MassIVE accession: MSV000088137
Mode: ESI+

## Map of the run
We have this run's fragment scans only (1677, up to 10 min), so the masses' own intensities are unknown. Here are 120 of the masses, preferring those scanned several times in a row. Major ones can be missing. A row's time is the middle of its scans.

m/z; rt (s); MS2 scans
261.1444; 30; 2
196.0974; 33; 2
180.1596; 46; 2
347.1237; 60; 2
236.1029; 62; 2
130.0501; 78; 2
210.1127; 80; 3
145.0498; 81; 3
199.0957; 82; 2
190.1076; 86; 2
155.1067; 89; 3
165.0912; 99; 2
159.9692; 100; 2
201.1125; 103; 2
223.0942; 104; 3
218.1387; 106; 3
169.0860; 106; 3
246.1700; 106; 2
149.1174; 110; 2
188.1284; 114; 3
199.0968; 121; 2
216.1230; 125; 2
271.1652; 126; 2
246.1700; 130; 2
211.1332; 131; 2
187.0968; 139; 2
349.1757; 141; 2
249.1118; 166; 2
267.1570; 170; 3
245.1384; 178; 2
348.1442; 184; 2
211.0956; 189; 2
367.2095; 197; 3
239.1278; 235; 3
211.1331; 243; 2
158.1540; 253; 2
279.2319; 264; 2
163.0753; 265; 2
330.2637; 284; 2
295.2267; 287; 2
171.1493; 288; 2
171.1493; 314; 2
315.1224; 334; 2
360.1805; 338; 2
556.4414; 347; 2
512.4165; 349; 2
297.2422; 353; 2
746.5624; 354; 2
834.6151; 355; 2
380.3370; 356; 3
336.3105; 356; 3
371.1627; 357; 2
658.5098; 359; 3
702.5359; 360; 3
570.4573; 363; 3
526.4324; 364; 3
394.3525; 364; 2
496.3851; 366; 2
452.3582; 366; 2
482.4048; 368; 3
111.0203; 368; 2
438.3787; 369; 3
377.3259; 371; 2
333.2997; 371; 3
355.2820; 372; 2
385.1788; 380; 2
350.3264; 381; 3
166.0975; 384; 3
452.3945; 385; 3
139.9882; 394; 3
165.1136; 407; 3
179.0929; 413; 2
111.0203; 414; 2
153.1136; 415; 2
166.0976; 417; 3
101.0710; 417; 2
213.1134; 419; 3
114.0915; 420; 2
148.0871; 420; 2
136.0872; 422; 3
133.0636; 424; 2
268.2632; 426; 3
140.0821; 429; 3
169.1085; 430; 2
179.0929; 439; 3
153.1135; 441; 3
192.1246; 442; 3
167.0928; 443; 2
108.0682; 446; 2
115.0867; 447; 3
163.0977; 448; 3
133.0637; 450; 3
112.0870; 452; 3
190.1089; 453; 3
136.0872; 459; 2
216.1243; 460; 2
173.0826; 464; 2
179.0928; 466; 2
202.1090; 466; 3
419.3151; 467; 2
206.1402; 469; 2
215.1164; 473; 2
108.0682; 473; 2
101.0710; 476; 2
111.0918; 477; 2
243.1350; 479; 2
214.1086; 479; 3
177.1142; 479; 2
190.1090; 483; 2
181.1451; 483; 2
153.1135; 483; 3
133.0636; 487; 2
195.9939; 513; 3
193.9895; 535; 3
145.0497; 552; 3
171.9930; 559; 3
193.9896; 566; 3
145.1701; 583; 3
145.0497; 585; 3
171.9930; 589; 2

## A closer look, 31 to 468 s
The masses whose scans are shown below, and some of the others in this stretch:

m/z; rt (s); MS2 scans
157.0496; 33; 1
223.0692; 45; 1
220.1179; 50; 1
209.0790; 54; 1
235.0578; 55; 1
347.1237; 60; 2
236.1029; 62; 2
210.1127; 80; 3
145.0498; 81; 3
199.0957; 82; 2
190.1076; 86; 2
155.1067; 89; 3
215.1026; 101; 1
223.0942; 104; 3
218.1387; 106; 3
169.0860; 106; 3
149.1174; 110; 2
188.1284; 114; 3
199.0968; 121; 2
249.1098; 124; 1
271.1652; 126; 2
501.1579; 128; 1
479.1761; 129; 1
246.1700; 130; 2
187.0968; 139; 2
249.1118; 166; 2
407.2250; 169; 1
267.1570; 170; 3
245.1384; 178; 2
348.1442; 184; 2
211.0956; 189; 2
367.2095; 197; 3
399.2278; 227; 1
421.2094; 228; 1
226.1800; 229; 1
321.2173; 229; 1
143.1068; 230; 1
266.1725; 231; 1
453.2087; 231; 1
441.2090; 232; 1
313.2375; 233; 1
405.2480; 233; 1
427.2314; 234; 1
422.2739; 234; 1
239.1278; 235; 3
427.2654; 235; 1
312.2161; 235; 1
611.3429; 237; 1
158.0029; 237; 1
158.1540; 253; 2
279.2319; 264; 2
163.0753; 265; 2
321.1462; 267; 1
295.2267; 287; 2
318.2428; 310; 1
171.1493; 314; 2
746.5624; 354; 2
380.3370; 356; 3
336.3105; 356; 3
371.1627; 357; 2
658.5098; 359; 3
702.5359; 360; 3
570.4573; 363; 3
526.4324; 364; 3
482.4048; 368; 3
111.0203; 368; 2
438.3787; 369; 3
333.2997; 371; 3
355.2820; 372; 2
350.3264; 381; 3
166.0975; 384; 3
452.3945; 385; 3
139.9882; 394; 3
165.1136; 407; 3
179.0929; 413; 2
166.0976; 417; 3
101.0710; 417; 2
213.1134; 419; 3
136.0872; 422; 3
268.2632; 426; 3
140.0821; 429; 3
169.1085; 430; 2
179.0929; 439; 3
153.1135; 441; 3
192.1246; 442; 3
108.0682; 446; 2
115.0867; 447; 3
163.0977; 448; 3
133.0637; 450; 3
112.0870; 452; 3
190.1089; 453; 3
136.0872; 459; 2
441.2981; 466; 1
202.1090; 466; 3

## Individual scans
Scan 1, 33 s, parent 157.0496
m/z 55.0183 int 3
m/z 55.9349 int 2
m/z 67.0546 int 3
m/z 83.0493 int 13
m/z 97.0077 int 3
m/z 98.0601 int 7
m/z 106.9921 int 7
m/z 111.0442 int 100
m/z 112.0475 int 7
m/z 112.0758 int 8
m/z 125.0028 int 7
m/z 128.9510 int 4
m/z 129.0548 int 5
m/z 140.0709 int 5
Likely formula C7H8O4 ([M+H]+, ion C7H9O4+).
Assigned peaks:
  m/z 83.0493 C5H7O+ loss of C2H2O3
  m/z 111.0442 C6H7O2+ loss of CH2O2
  m/z 129.0548 C6H9O3+ loss of CO

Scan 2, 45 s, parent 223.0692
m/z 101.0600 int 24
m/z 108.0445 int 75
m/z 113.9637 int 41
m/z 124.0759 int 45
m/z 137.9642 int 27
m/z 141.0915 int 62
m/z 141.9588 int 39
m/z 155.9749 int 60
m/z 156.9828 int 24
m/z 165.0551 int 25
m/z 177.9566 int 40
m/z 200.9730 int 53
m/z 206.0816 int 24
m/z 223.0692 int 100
Composition C8H12N2NaO4+; not identified further. Another ion of the same compound would help confirm this. Some main peaks are unassigned, so the spectrum may be mixed.

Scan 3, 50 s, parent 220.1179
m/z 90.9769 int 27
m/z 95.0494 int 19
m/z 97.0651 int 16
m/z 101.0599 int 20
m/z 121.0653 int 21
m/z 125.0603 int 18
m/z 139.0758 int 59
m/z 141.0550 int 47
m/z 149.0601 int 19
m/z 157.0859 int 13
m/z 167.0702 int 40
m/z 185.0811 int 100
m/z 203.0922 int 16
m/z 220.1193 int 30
Likely formula C9H14O5 ([M+NH4]+, ion C9H18NO5+).
Assigned peaks:
  m/z 95.0494 C6H7O+
  m/z 97.0651 C6H9O+
  m/z 101.0599 C5H9O2+
  m/z 121.0653 C8H9O+
  m/z 125.0603 C7H9O2+
  m/z 139.0758 C8H11O2+
  m/z 141.0550 C7H9O3+
  m/z 149.0601 C9H9O2+
  m/z 157.0859 C8H13O3+ loss of CH5NO2
  m/z 167.0702 C9H11O3+ loss of 2 H2O + NH3
  m/z 185.0811 C9H13O4+ loss of H2O + NH3
  m/z 203.0922 C9H15O5+ loss of NH3
  m/z 220.1193 C9H18NO5+ precursor

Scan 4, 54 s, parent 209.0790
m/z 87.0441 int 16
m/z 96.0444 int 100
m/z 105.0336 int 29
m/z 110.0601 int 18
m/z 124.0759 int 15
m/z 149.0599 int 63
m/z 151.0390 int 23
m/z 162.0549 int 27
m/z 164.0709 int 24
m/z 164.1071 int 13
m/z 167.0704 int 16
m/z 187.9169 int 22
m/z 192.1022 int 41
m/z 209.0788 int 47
By mass alone: 87.0441 C4H7O2+. No confident formula. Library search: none.

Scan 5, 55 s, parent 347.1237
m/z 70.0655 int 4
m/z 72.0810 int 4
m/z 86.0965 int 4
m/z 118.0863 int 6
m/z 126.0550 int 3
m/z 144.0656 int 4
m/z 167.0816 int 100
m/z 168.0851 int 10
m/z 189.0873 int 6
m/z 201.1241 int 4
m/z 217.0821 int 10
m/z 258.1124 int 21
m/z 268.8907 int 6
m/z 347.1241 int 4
Likely formula C17H18N2O6 ([M+H]+, ion C17H19N2O6+).
Assigned peaks:
  m/z 70.0655 C4H8N+
  m/z 118.0863 C5H12NO2+
  m/z 167.0816 C8H11N2O2+
  m/z 189.0873 C7H13N2O4+
  m/z 217.0821 C8H13N2O5+
  m/z 258.1124 C15H16NO3+ loss of C2H3NO3
  m/z 347.1241 C17H19N2O6+ precursor

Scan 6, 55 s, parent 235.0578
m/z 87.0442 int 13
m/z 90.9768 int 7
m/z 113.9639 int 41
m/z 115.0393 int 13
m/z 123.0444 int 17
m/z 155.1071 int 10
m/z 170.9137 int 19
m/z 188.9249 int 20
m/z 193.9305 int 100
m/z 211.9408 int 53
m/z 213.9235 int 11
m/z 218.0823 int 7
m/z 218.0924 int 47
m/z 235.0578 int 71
Reads as inorganic or metal-containing ion. A better scan would help confirm this.

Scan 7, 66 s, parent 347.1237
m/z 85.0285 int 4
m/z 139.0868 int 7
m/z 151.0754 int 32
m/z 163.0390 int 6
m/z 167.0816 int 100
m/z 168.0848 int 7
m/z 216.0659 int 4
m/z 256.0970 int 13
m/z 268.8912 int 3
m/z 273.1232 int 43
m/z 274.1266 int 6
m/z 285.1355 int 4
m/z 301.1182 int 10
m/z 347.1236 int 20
Likely formula C17H18N2O6 ([M+H]+, ion C17H19N2O6+).
Assigned peaks:
  m/z 139.0868 C7H11N2O+
  m/z 151.0754 C9H11O2+
  m/z 163.0390 C9H7O3+
  m/z 167.0816 C8H11N2O2+
  m/z 216.0659 C12H10NO3+
  m/z 256.0970 C15H14NO3+ loss of C2H5NO3
  m/z 273.1232 C15H17N2O3+ loss of C2H2O3
  m/z 301.1182 C16H17N2O4+ loss of CH2O2
  m/z 347.1236 C17H19N2O6+ precursor

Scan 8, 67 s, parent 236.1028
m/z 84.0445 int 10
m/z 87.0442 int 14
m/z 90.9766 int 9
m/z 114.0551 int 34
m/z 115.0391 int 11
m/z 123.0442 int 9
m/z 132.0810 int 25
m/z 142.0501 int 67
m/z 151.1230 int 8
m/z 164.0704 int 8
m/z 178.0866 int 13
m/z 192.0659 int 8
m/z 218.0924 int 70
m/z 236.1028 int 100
Tentative composition C11H14N3O3+.
Assigned peaks:
  m/z 84.0445 C4H6NO+
  m/z 87.0442 C4H7O2+
  m/z 114.0551 C5H8NO2+
  m/z 115.0391 C5H7O3+
  m/z 123.0442 C7H7O2+
  m/z 132.0810 C9H10N+
  m/z 142.0501 C6H8NO3+ loss of C5H6N2
  m/z 164.0704 C9H10NO2+ loss of C2H4N2O
  m/z 178.0866 C10H12NO2+ loss of CH2N2O
  m/z 192.0659 C10H10NO3+ loss of CH4N2
  m/z 218.0924 C11H12N3O2+ loss of H2O
  m/z 236.1028 C11H14N3O3+ precursor

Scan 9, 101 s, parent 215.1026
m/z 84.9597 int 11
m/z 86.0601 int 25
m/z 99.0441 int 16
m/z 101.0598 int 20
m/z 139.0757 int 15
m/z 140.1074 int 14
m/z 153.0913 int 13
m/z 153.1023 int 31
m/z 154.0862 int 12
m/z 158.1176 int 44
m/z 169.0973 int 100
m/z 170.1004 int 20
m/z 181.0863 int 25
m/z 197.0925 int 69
Likely formula C9H14N2O4 ([M+H]+, ion C9H15N2O4+).
Assigned peaks:
  m/z 86.0601 C4H8NO+
  m/z 99.0441 C5H7O2+
  m/z 101.0598 C5H9O2+
  m/z 139.0757 C8H11O2+ loss of CH4N2O2
  m/z 140.1074 C8H14NO+ loss of CHNO3
  m/z 153.1023 C8H13N2O+ loss of CH2O3
  m/z 154.0862 C8H12NO2+ loss of CH3NO2
  m/z 169.0973 C8H13N2O2+ loss of CH2O2
  m/z 197.0925 C9H13N2O3+ loss of H2O

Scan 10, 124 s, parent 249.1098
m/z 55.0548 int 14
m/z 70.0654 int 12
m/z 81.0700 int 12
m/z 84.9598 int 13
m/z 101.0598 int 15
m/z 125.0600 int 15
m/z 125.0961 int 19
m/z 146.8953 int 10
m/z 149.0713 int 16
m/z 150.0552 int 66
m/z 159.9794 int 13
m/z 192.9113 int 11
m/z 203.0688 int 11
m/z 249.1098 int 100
Neutral losses: C2H6O to 203.0688. By mass alone: 125.0961 C8H13O+, 125.0600 C7H9O2+, 101.0598 C5H9O2+, 81.0700 C6H9+, 70.0654 C4H8N+, 55.0548 C4H7+. Possible markers: 70.0654 (proline immonium). No confident formula. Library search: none.

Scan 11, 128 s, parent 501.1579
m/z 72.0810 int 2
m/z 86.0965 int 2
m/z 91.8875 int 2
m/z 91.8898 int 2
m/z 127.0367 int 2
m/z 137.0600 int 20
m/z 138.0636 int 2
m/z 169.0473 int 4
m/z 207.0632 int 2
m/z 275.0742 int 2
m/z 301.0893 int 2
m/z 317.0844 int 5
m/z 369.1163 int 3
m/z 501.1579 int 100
[M+Na]+ of C20H30O13; a weak lead is Kelampayoside A, COc1cc(OC2OC(COC3OCC(O)(CO)C3O)C(O)C(O)C2O)cc(OC)c1OC or something close to it.
Possible structures for C20H30O13 [M+Na]+ (probability):
  Kelampayoside A, COc1cc(OC2OC(COC3OCC(O)(CO)C3O)C(O)C(O)C2O)cc(OC)c1OC: 10%
  COc1cc(OC2OC(COC3OCC(O)C(O)C3O)C(O)C(O)C2O)cc(OC)c1OC: 5%
  none of these: 85%
Assigned peaks:
  m/z 127.0367 C4H8NaO3+
  m/z 137.0600 C8H9O2+
  m/z 169.0473 C6H10NaO4+
  m/z 207.0632 C9H12NaO4+
  m/z 275.0742 C9H16NaO8+
  m/z 301.0893 C11H18NaO8+
  m/z 317.0844 C11H18NaO9+
  m/z 369.1163 C15H22NaO9+
  m/z 501.1579 C20H30NaO13+ precursor

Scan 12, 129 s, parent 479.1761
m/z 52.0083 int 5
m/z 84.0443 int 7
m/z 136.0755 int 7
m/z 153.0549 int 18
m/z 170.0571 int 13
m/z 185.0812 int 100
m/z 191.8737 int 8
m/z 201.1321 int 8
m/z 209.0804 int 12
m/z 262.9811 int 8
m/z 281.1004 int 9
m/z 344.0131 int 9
Appears at about the same time as scan 11, and together they fit one molecule, C20H30O13, as [M+Na]+ there and [M+H]+ here. So this ion is probably C20H31O13+.
Possible structures for C20H30O13 [M+H]+ (probability):
  Kelampayoside A, COc1cc(OC2OC(COC3OCC(O)(CO)C3O)C(O)C(O)C2O)cc(OC)c1OC: 18%
  COc1cc(OC2OC(COC3OCC(O)C(O)C3O)C(O)C(O)C2O)cc(OC)c1OC: 5%
  COc1cc(OC2OC(COC3OC(CO)C(O)C3O)C(O)C(O)C2O)cc(OC)c1OC: 4%
  COc1cc(OC2OC(CO)C(O)C(O)C2OC2OCC(O)C(O)C2O)cc(OC)c1OC: 3%
  none of these: 70%
Assigned peaks:
  m/z 153.0549 C8H9O3+
  m/z 170.0571 C8H10O4+•
  m/z 185.0812 C9H13O4+
  m/z 209.0804 C11H13O4+

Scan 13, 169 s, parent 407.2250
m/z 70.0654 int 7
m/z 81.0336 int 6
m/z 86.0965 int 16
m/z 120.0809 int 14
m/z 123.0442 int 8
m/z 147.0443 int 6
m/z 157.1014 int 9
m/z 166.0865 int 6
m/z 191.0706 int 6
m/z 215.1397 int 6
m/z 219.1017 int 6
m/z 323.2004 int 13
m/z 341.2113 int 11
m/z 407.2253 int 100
By mass alone: 157.1014 C12H13+, 123.0442 C7H7O2+, 120.0809 C8H10N+, 86.0965 C5H12N+, 81.0336 C5H5O+, 70.0654 C4H8N+. Possible markers: 120.0809 (phenylalanine immonium), 86.0965 (leucine or isoleucine immonium), 70.0654 (proline immonium). No confident formula. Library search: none.

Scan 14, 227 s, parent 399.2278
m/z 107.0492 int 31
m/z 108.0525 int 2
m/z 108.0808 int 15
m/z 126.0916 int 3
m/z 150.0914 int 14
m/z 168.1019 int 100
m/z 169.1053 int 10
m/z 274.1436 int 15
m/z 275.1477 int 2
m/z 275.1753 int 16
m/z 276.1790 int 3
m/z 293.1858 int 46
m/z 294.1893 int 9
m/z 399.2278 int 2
Likely formula C23H30N2O4 ([M+H]+, ion C23H31N2O4+).
Assigned peaks:
  m/z 107.0492 C7H7O+
  m/z 108.0808 C7H10N+
  m/z 150.0914 C9H12NO+
  m/z 168.1019 C9H14NO2+
  m/z 274.1436 C16H20NO3+
  m/z 275.1753 C16H23N2O2+
  m/z 293.1858 C16H25N2O3+
  m/z 399.2278 C23H31N2O4+ precursor

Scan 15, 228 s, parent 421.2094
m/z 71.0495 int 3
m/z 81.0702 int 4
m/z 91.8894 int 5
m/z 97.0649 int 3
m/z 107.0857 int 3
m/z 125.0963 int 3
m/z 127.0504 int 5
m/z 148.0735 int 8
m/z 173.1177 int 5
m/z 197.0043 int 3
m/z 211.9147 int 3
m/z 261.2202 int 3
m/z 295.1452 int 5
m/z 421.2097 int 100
Comes out with scan 14, and the two masses fit one molecule, C23H30N2O4, as [M+H]+ there and [M+Na]+ here. So this ion is probably C23H30N2NaO4+.
Possible structures for C23H30N2O4 [M+Na]+ (probability):
  N-{[4-(hexylcarbamoyl)phenyl]methyl}-3,4-dimethoxybenzamide, CCCCCCNC(=O)c1ccc(CNC(=O)c2ccc(OC)c(OC)c2)cc1: 8%
  CC12CCC(C(=O)N3CCN(Cc4ccc5c(c4)OCO5)CC3)(CC1=O)C2(C)C: 6%
  none of these: 86%
Assigned peaks:
  m/z 71.0495 C4H7O+
  m/z 81.0702 C6H9+
  m/z 97.0649 C6H9O+
  m/z 107.0857 C8H11+
  m/z 125.0963 C8H13O+
  m/z 127.0504 C5H7N2O2+
  m/z 148.0735 C7H11NNaO+
  m/z 173.1177 C9H17O3+
  m/z 421.2097 C23H30N2NaO4+ precursor

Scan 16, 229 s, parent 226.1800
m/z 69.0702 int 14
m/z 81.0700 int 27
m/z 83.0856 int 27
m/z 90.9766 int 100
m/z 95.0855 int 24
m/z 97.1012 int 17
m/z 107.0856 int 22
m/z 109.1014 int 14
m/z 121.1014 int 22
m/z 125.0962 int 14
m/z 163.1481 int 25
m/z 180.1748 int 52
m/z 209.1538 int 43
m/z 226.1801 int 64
Tentative composition C13H24NO2+.
Assigned peaks:
  m/z 69.0702 C5H9+
  m/z 81.0700 C6H9+
  m/z 83.0856 C6H11+
  m/z 95.0855 C7H11+
  m/z 97.1012 C7H13+
  m/z 107.0856 C8H11+
  m/z 109.1014 C8H13+
  m/z 121.1014 C9H13+
  m/z 125.0962 C8H13O+
  m/z 163.1481 C12H19+ loss of CH5NO2
  m/z 180.1748 C12H22N+ loss of CH2O2
  m/z 209.1538 C13H21O2+ loss of NH3
  m/z 226.1801 C13H24NO2+ precursor

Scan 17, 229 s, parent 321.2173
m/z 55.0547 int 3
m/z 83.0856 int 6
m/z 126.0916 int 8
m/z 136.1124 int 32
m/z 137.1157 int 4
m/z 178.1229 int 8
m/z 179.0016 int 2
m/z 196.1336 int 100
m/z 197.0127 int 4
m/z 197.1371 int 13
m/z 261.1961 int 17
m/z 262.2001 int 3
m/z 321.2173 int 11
Tentative composition C18H29N2O3+.
Assigned peaks:
  m/z 83.0856 C6H11+
  m/z 126.0916 C7H12NO+
  m/z 136.1124 C9H14N+
  m/z 178.1229 C11H16NO+
  m/z 196.1336 C11H18NO2+
  m/z 261.1961 C16H25N2O+ loss of C2H4O2
  m/z 321.2173 C18H29N2O3+ precursor

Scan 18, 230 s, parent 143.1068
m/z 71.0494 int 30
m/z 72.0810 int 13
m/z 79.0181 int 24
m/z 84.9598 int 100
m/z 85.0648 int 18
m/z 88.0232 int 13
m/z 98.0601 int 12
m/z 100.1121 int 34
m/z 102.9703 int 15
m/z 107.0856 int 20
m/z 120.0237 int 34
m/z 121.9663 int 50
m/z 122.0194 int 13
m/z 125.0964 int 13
Tentative composition C8H15O2+. Some main peaks are unassigned, so the spectrum may be mixed.

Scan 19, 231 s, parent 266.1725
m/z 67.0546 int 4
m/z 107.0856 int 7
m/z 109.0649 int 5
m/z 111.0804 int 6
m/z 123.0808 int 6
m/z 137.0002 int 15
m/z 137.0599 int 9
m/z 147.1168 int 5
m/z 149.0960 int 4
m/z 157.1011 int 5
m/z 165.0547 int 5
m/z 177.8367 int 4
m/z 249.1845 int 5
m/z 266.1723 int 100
By mass alone: 111.0804 C7H11O+, 67.0546 C5H7+. No confident formula. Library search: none.

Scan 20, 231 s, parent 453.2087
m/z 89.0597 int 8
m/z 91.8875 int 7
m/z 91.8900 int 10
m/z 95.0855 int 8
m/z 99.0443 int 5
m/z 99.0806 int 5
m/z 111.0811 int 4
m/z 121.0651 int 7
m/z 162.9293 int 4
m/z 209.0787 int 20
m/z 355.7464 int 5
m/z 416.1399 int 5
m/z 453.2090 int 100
Tentative composition C21H34NaO9+.
Assigned peaks:
  m/z 89.0597 C4H9O2+
  m/z 95.0855 C7H11+
  m/z 99.0443 C5H7O2+
  m/z 99.0806 C6H11O+
  m/z 111.0811 C7H11O+
  m/z 121.0651 C8H9O+
  m/z 209.0787 C9H14NaO4+
  m/z 453.2090 C21H34NaO9+ precursor

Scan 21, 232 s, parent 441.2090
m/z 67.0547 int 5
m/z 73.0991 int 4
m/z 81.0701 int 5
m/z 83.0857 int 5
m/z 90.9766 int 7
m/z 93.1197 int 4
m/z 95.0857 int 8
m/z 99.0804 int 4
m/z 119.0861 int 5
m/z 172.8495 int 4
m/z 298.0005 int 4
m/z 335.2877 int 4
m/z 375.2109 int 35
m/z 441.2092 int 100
Composition C20H34NaO9+; not identified further. A better scan would help confirm this.

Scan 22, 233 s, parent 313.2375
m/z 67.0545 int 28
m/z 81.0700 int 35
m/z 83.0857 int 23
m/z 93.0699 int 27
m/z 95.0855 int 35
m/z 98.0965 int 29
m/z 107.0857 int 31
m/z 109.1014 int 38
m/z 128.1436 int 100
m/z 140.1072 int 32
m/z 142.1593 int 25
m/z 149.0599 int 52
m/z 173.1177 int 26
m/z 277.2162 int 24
Likely formula C18H32O4 ([M+H]+, ion C18H33O4+).
Assigned peaks:
  m/z 67.0545 C5H7+
  m/z 81.0700 C6H9+
  m/z 83.0857 C6H11+
  m/z 93.0699 C7H9+
  m/z 95.0855 C7H11+
  m/z 107.0857 C8H11+
  m/z 109.1014 C8H13+
  m/z 149.0599 C9H9O2+
  m/z 173.1177 C9H17O3+
  m/z 277.2162 C18H29O2+ loss of 2 H2O

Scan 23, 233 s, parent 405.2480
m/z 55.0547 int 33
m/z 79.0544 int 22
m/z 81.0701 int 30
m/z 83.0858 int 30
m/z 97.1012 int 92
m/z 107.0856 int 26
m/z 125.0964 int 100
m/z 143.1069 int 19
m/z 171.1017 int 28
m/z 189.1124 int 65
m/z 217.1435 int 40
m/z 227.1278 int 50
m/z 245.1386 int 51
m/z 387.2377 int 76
Tentative composition C20H37O8+.
Assigned peaks:
  m/z 55.0547 C4H7+
  m/z 79.0544 C6H7+
  m/z 81.0701 C6H9+
  m/z 83.0858 C6H11+
  m/z 97.1012 C7H13+
  m/z 107.0856 C8H11+
  m/z 125.0964 C8H13O+
  m/z 143.1069 C8H15O2+
  m/z 171.1017 C9H15O3+
  m/z 189.1124 C9H17O4+
  m/z 217.1435 C11H21O4+
  m/z 227.1278 C12H19O4+
  m/z 245.1386 C12H21O5+
  m/z 387.2377 C20H35O7+ loss of H2O

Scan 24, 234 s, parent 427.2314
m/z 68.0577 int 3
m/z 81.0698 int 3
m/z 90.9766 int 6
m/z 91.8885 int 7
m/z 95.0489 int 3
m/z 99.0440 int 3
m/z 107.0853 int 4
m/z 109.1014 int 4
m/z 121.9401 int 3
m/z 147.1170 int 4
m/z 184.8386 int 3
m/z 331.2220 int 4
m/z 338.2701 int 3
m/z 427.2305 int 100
Composition C20H36NaO8+; not identified further. A better scan would help confirm this.

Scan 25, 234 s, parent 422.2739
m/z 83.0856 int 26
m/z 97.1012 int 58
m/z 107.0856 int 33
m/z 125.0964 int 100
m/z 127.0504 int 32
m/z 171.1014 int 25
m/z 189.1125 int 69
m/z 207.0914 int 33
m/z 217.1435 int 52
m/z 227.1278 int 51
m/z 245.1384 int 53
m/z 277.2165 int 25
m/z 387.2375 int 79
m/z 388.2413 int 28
Tentative composition C20H40NO8+.
Assigned peaks:
  m/z 83.0856 C6H11+
  m/z 97.1012 C7H13+
  m/z 107.0856 C8H11+
  m/z 125.0964 C8H13O+
  m/z 171.1014 C9H15O3+
  m/z 189.1125 C9H17O4+
  m/z 217.1435 C11H21O4+
  m/z 227.1278 C12H19O4+
  m/z 245.1384 C12H21O5+
  m/z 277.2165 C18H29O2+
  m/z 387.2375 C20H35O7+ loss of H2O + NH3

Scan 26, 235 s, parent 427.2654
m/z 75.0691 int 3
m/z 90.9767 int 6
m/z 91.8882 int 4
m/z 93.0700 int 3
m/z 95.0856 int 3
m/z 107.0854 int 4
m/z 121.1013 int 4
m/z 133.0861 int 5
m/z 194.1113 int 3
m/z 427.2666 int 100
Likely formula C21H40O7 ([M+Na]+, ion C21H40NaO7+). Another ion of the same compound would help confirm this.
Assigned peaks:
  m/z 93.0700 C7H9+
  m/z 95.0856 C7H11+
  m/z 107.0854 C8H11+
  m/z 121.1013 C9H13+
  m/z 133.0861 C6H13O3+
  m/z 427.2666 C21H40NaO7+ precursor

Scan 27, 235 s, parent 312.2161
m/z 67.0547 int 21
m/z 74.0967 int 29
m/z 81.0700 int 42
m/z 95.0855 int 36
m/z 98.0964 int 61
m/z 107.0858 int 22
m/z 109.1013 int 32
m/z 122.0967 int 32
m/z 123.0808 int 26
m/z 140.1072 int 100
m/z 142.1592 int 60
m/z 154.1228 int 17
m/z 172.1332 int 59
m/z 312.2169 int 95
Tentative composition C17H30NO4+. A better scan would help confirm this.
Assigned peaks:
  m/z 67.0547 C5H7+
  m/z 74.0967 C4H12N+
  m/z 81.0700 C6H9+
  m/z 95.0855 C7H11+
  m/z 98.0964 C6H12N+
  m/z 107.0858 C8H11+
  m/z 109.1013 C8H13+
  m/z 122.0967 C8H12N+
  m/z 123.0808 C8H11O+
  m/z 140.1072 C8H14NO+
  m/z 142.1592 C9H20N+
  m/z 154.1228 C9H16NO+
  m/z 172.1332 C9H18NO2+
  m/z 312.2169 C17H30NO4+ precursor

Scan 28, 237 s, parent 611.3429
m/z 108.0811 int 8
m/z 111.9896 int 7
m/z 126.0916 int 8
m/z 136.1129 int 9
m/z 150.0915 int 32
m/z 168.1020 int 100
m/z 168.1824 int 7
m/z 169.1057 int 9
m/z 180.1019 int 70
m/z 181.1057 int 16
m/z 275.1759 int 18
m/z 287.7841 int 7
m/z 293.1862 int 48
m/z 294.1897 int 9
Tentative composition C33H47N4O7+.
Assigned peaks:
  m/z 108.0811 C7H10N+
  m/z 126.0916 C7H12NO+
  m/z 136.1129 C9H14N+
  m/z 150.0915 C9H12NO+
  m/z 168.1020 C9H14NO2+
  m/z 180.1019 C10H14NO2+
  m/z 275.1759 C16H23N2O2+
  m/z 293.1862 C16H25N2O3+

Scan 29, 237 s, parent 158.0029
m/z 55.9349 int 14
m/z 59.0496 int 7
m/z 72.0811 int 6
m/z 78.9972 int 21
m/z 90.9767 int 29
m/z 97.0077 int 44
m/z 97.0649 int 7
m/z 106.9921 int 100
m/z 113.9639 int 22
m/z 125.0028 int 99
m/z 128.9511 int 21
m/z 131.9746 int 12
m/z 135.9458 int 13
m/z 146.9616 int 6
No confident formula. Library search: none.

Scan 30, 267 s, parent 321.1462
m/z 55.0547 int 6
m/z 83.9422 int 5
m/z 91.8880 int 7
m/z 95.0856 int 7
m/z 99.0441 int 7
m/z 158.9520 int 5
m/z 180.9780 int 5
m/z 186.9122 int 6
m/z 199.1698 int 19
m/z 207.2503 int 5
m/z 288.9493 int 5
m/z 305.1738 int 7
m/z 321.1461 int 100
Composition C19H22NaO3+; not identified further. Another ion of the same compound would help confirm this.

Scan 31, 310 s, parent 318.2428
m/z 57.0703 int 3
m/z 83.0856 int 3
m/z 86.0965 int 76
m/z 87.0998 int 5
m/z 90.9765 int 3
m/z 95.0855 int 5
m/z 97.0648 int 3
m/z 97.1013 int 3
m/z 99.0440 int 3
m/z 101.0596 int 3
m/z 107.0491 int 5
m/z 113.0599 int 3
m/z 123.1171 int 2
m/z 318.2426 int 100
Likely formula C20H31NO2 ([M+H]+, ion C20H32NO2+).
Possible structures for C20H31NO2 [M+H]+ (probability):
  9-(4-hydroxyphenyl)-1-piperidin-1-ylnonan-1-one, O=C(CCCCCCCCc1ccc(O)cc1)N1CCCCC1: 25%
  none of these: 75%
Assigned peaks:
  m/z 57.0703 C4H9+
  m/z 86.0965 C5H12N+
  m/z 95.0855 C7H11+
  m/z 97.1013 C7H13+
  m/z 101.0596 C5H9O2+
  m/z 107.0491 C7H7O+
  m/z 318.2426 C20H32NO2+ precursor

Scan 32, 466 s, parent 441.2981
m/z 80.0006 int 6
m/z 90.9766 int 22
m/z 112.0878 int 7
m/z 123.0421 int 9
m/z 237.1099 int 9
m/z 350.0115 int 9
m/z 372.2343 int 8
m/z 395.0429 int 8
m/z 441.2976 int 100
Tentative composition C26H42NaO4+. Another ion of the same compound would help confirm this.

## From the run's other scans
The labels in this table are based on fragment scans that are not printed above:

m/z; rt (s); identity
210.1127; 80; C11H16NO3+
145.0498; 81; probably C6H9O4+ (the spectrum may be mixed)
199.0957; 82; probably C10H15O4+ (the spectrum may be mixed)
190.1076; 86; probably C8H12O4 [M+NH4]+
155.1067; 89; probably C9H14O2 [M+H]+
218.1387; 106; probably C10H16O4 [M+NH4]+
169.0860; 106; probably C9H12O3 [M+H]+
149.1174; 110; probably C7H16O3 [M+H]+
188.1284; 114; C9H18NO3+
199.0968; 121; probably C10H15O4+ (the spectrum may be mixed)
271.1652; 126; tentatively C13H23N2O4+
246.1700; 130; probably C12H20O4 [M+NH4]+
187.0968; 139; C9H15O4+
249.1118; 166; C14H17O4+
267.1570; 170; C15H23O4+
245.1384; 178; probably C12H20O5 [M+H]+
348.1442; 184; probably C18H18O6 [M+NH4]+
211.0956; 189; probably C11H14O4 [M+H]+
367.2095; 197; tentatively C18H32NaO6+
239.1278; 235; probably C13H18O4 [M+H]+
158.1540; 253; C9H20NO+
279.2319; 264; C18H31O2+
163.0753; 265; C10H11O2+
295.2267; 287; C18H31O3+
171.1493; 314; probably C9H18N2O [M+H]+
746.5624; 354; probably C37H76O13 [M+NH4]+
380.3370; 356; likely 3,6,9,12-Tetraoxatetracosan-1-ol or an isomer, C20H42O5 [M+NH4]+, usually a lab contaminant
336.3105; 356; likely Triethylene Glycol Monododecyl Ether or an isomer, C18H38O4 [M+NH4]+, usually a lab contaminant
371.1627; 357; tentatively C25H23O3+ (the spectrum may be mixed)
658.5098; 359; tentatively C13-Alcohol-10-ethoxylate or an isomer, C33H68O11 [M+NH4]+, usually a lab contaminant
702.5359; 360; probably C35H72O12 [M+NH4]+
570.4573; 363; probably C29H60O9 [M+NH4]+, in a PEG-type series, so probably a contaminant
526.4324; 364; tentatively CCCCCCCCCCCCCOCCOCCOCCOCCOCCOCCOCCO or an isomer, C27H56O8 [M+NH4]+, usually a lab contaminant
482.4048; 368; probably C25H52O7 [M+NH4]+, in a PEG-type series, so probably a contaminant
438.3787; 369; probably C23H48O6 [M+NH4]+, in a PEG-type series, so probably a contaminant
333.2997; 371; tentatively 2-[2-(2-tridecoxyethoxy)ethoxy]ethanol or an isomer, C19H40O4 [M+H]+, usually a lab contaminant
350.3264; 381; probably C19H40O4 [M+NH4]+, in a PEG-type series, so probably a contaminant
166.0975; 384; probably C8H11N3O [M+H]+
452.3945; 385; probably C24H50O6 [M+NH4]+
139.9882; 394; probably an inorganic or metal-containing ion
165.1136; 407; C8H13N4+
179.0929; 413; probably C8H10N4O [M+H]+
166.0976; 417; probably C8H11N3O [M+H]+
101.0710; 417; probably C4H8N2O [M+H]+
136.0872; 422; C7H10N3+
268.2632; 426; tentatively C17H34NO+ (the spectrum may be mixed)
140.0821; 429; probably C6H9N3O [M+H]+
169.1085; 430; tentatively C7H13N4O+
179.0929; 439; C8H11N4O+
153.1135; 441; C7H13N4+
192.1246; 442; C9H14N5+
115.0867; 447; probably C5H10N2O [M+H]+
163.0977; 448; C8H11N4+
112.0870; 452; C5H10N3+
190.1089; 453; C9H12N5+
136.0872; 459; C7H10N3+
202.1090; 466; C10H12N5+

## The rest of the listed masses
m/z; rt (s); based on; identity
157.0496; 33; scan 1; probably C7H8O4 [M+H]+
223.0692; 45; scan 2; probably C8H12N2NaO4+ (the spectrum may be mixed)
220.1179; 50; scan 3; probably C9H14O5 [M+NH4]+
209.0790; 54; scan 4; unknown
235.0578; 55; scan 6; probably an inorganic or metal-containing ion
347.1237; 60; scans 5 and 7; probably C17H18N2O6 [M+H]+
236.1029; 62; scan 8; tentatively C11H14N3O3+
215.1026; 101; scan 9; probably C9H14N2O4 [M+H]+
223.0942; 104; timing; probably [M+Na]+ of the molecule that gives 218.1387 (C10H16O4)
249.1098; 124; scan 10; unknown
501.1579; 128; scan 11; tentatively Kelampayoside A or an isomer, C20H30O13 [M+Na]+
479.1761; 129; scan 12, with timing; probably [M+H]+ of the molecule that gives 501.1579 (tentatively Kelampayoside A or an isomer)
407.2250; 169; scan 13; unknown
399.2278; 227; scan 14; probably C23H30N2O4 [M+H]+
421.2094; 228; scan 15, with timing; probably [M+Na]+ of the molecule that gives 399.2278 (C23H30N2O4)
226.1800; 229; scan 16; tentatively C13H24NO2+
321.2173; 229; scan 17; tentatively C18H29N2O3+
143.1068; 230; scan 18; tentatively C8H15O2+ (the spectrum may be mixed)
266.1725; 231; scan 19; unknown
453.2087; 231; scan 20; tentatively C21H34NaO9+
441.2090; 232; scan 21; probably C20H34NaO9+
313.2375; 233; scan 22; probably C18H32O4 [M+H]+
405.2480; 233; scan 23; tentatively C20H37O8+
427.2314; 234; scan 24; probably C20H36NaO8+
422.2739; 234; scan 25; tentatively C20H40NO8+
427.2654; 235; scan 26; probably C21H40O7 [M+Na]+
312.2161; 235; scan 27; tentatively C17H30NO4+
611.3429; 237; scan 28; tentatively C33H47N4O7+
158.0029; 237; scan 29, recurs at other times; unknown (perhaps background, or a peak's tail)
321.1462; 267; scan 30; probably C19H22NaO3+
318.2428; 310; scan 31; probably C20H31NO2 [M+H]+
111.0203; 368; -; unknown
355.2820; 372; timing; probably [M+Na]+ of the molecule that gives 333.2997 (tentatively 2-[2-(2-tridecoxyethoxy)ethoxy]ethanol or an isomer), usually a lab contaminant
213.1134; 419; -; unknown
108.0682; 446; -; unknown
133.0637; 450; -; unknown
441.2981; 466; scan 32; tentatively C26H42NaO4+

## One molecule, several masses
- At 106 s, 2 masses probably come from one molecule, C10H16O4: 218.1387 [M+NH4]+ and 223.0942 [M+Na]+.
- At 128 s, 2 masses probably come from one molecule, tentatively Kelampayoside A or an isomer (C20H30O13): 501.1579 [M+Na]+ and 479.1761 [M+H]+.
- At 227 s, 2 masses probably come from one molecule, C23H30N2O4: 399.2278 [M+H]+ and 421.2094 [M+Na]+.
- At 371 s, 2 masses probably come from one molecule, tentatively 2-[2-(2-tridecoxyethoxy)ethoxy]ethanol or an isomer (C19H40O4), usually a lab contaminant: 333.2997 [M+H]+ and 355.2820 [M+Na]+.